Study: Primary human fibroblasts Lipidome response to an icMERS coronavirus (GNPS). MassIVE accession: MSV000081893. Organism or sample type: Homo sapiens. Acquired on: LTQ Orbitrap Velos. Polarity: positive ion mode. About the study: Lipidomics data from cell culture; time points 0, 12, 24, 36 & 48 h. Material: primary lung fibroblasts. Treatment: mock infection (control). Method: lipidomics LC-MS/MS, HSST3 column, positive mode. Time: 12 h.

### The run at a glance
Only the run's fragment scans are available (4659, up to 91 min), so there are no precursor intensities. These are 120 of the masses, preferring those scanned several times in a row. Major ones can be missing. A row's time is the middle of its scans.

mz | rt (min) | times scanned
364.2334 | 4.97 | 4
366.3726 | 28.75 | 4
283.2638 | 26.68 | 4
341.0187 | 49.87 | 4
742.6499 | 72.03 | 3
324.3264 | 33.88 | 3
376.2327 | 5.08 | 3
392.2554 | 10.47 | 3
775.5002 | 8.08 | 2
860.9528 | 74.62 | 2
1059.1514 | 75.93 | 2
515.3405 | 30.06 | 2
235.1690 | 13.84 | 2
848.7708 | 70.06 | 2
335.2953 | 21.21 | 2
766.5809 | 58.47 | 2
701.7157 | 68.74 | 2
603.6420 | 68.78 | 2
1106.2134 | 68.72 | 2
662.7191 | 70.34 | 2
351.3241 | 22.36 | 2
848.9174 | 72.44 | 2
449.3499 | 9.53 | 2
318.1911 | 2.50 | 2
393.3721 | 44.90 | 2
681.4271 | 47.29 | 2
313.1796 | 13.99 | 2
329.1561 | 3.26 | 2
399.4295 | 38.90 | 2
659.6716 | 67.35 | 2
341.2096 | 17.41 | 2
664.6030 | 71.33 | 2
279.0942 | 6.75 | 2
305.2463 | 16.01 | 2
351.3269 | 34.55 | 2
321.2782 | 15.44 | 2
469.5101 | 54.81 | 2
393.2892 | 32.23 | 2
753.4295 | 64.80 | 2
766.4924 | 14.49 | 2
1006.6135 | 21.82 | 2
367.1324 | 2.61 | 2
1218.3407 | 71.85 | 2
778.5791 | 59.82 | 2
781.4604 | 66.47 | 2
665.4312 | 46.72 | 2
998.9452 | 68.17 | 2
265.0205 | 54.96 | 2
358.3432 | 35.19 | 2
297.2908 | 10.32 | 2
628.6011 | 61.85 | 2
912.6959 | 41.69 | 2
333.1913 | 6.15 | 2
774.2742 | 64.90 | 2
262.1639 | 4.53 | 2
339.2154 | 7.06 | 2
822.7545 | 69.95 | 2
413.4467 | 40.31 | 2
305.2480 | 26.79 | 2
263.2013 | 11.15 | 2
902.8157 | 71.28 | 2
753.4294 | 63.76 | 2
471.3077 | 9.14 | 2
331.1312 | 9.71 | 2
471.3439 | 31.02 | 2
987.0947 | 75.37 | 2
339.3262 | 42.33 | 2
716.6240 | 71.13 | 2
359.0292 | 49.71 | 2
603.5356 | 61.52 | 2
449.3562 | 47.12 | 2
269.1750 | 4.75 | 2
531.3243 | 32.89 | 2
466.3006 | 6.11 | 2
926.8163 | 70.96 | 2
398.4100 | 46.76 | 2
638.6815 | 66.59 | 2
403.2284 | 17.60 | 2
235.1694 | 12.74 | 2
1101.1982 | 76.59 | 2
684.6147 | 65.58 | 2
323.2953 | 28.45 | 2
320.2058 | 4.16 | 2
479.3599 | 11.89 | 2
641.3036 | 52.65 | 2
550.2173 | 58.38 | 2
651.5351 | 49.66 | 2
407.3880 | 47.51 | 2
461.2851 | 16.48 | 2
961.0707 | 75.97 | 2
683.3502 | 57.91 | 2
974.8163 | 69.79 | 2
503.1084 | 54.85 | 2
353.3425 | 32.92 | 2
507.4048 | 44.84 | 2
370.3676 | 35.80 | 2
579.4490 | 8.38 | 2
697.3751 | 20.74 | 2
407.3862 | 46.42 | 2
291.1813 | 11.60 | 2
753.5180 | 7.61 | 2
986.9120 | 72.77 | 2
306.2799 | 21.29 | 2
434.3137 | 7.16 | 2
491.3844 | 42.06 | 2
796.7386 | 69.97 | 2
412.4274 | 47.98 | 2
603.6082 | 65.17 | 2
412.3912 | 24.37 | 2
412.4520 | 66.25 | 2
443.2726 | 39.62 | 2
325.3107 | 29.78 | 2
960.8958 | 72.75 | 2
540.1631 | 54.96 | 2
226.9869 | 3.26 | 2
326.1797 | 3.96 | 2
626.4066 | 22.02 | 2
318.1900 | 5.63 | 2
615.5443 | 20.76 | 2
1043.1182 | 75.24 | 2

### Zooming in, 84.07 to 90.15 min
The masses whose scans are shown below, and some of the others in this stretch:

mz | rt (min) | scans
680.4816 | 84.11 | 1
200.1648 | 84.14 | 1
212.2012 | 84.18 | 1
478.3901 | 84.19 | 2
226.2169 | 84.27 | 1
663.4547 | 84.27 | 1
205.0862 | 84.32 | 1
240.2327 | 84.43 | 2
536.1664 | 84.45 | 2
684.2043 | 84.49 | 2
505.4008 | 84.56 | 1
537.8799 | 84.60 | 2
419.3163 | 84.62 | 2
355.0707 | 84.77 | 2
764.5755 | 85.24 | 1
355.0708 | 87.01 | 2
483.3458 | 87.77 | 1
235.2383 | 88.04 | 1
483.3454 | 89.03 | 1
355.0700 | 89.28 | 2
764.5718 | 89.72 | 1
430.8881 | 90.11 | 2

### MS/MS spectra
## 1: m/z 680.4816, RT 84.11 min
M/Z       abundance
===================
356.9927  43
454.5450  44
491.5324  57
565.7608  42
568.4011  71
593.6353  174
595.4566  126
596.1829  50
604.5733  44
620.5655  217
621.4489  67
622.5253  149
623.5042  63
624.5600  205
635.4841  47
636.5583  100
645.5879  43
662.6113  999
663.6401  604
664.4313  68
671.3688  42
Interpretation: Best ion formula, uncertain: C42H67NO4P+. This ion alone may not settle the call. Some main peaks are unassigned, so the spectrum may be mixed.

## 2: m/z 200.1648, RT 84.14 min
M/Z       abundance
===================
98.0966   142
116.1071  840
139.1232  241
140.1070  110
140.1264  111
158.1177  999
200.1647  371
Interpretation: Ion C11H22NO2+, likely [M+H]+ of C11H21NO2; structure open.
Assigned peaks: 98.0966 C6H12N+ loss of C5H10O2; 116.1071 C6H14NO+ loss of C5H8O; 140.1070 C8H14NO+ loss of C3H8O; 158.1177 C8H16NO2+ loss of C3H6; 200.1647 C11H22NO2+ precursor

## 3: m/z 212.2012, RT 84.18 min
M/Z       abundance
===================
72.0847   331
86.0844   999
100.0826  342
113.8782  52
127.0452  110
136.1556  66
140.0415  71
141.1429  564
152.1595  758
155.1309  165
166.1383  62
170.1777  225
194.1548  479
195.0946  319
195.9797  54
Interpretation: Best ion formula, uncertain: C13H26NO+. Some main peaks are unassigned, so the spectrum may be mixed.

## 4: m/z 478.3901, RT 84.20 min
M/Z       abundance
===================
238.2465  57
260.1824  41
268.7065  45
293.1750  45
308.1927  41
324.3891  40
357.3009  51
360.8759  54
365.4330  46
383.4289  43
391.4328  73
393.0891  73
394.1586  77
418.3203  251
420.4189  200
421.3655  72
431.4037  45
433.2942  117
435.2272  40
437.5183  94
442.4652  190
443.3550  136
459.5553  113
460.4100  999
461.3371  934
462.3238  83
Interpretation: Best ion formula, uncertain: C29H52NO4+. A better scan would help confirm this. Some main peaks are unassigned, so the spectrum may be mixed.

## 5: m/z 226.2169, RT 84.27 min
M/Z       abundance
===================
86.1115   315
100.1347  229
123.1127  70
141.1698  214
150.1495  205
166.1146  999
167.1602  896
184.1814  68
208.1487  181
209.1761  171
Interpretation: Best ion formula, uncertain: C14H28NO+. This ion alone may not settle the call. Some main peaks are unassigned, so the spectrum may be mixed.

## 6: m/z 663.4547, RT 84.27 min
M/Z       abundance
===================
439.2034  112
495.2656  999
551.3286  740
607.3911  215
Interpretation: [M+H]+ of C42H63O4P; probably Tris(2,4-di-tert-butylphenyl)phosphate, CC(C)(C)c1ccc(OP(=O)(Oc2ccc(C(C)(C)C)cc2C(C)(C)C)Oc2ccc(C(C)(C)C)cc2C(C)(C)C)c(C(C)(C)C)c1 or a near isomer.
Possible structures for C42H63O4P [M+H]+ (probability): Tris(2,4-di-tert-butylphenyl)phosphate, CC(C)(C)c1ccc(OP(=O)(Oc2ccc(C(C)(C)C)cc2C(C)(C)C)Oc2ccc(C(C)(C)C)cc2C(C)(C)C)c(C(C)(C)C)c1, p=49%; tris(3,5-ditert-butylphenyl) phosphate, CC(C)(C)c1cc(OP(=O)(Oc2cc(C(C)(C)C)cc(C(C)(C)C)c2)Oc2cc(C(C)(C)C)cc(C(C)(C)C)c2)cc(C(C)(C)C)c1, p=4%; not listed, p=47%
Assigned peaks: 439.2034 C26H32O4P+; 495.2656 C30H40O4P+ loss of C12H24; 551.3286 C34H48O4P+ loss of C8H16; 607.3911 C38H56O4P+ loss of C4H8

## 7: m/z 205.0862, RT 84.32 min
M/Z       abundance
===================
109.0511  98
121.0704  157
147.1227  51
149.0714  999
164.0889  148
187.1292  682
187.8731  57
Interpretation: The ion is C12H13O3+. A better scan would help confirm this. Some main peaks are unassigned, so the spectrum may be mixed.

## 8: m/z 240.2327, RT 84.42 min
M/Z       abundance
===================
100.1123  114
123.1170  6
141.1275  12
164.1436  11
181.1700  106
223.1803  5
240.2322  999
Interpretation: Best ion formula, uncertain: C15H30NO+.
Assigned peaks: 100.1123 C6H14N+ loss of C9H16O; 123.1170 C9H15+ loss of C6H15NO; 141.1275 C9H17O+ loss of C6H13N; 240.2322 C15H30NO+ precursor

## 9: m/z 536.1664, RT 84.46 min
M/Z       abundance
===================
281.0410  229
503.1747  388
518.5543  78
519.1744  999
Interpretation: Likely siloxane background ion. A better scan would help confirm this.

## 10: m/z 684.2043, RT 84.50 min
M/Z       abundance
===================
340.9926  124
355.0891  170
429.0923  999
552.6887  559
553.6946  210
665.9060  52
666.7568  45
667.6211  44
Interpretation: Likely siloxane background ion. A better scan would help confirm this.

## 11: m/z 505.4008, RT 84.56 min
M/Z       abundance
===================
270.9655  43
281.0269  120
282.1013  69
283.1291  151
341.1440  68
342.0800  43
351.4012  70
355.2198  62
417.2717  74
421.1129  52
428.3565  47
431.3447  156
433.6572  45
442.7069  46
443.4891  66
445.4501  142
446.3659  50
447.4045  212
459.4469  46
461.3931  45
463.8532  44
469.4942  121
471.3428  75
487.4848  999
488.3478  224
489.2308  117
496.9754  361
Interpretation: Best ion formula, uncertain: C30H53N2O4+. A better scan would help confirm this. Some main peaks are unassigned, so the spectrum may be mixed.

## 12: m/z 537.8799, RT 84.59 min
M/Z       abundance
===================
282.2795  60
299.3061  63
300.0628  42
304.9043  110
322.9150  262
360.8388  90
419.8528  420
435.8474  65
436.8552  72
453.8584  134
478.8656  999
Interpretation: Likely inorganic or metal-containing ion.

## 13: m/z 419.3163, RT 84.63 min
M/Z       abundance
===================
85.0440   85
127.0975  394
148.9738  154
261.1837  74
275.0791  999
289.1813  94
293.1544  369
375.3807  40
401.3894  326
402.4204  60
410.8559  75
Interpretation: Best ion formula, uncertain: C26H43O4+. A better scan would help confirm this. Some main peaks are unassigned, so the spectrum may be mixed.

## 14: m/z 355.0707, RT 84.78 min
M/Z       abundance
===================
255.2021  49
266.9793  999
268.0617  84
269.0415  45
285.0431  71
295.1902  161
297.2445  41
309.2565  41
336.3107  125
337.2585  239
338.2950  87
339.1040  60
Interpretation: Likely siloxane background ion. A better scan would help confirm this.

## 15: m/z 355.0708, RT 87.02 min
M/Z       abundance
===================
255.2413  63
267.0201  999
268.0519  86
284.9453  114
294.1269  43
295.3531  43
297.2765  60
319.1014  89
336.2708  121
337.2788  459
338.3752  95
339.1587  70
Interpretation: Likely siloxane background ion. A better scan would help confirm this.

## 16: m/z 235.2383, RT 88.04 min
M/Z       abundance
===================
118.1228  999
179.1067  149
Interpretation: Best ion formula, uncertain: C12H31N2O2+. This spectrum alone may not be enough to confirm it.
Assigned peaks: 118.1228 C6H16NO+ loss of C6H15NO

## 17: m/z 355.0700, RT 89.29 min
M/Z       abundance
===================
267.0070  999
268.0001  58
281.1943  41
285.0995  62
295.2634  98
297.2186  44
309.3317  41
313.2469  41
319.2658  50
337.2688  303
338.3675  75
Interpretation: Likely siloxane background ion. A better scan would help confirm this.

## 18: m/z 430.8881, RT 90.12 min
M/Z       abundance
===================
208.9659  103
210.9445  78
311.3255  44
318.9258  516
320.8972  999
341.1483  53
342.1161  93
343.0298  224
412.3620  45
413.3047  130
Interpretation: Likely inorganic or metal-containing ion.

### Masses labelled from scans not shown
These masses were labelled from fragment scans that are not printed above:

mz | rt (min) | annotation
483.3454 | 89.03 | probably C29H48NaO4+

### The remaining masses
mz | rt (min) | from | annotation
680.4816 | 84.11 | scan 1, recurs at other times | tentatively C42H67NO4P+ (the spectrum may be mixed) (perhaps background, or a peak's tail)
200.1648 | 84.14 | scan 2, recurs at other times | probably C11H21NO2 [M+H]+ (perhaps background, or a peak's tail)
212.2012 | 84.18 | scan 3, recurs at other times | tentatively C13H26NO+ (the spectrum may be mixed) (perhaps background, or a peak's tail)
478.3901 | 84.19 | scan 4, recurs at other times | tentatively C29H52NO4+ (the spectrum may be mixed) (perhaps background, or a peak's tail)
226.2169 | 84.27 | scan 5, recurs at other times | tentatively C14H28NO+ (the spectrum may be mixed) (perhaps background, or a peak's tail)
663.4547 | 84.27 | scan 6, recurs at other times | likely Tris(2,4-di-tert-butylphenyl)phosphate or an isomer, C42H63O4P [M+H]+, usually a lab contaminant (perhaps background, or a peak's tail)
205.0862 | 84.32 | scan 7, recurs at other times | probably C12H13O3+ (the spectrum may be mixed) (perhaps background, or a peak's tail)
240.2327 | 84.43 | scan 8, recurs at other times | tentatively C15H30NO+ (perhaps background, or a peak's tail)
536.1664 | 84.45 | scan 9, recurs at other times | probably a siloxane background ion (perhaps background, or a peak's tail)
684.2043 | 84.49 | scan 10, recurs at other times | probably a siloxane background ion (perhaps background, or a peak's tail)
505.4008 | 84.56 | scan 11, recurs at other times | tentatively C30H53N2O4+ (the spectrum may be mixed) (perhaps background, or a peak's tail)
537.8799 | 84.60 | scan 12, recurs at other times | probably an inorganic or metal-containing ion (perhaps background, or a peak's tail)
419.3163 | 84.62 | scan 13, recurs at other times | tentatively C26H43O4+ (the spectrum may be mixed) (perhaps background, or a peak's tail)
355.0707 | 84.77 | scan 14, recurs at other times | probably a siloxane background ion (perhaps background, or a peak's tail)
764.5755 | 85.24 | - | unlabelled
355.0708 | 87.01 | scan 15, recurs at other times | probably a siloxane background ion (perhaps background, or a peak's tail)
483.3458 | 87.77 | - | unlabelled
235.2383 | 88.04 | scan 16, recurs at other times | tentatively C12H31N2O2+ (perhaps background, or a peak's tail)
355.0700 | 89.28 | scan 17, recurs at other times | probably a siloxane background ion (perhaps background, or a peak's tail)
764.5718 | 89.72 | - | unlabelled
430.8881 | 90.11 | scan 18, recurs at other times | probably an inorganic or metal-containing ion (perhaps background, or a peak's tail)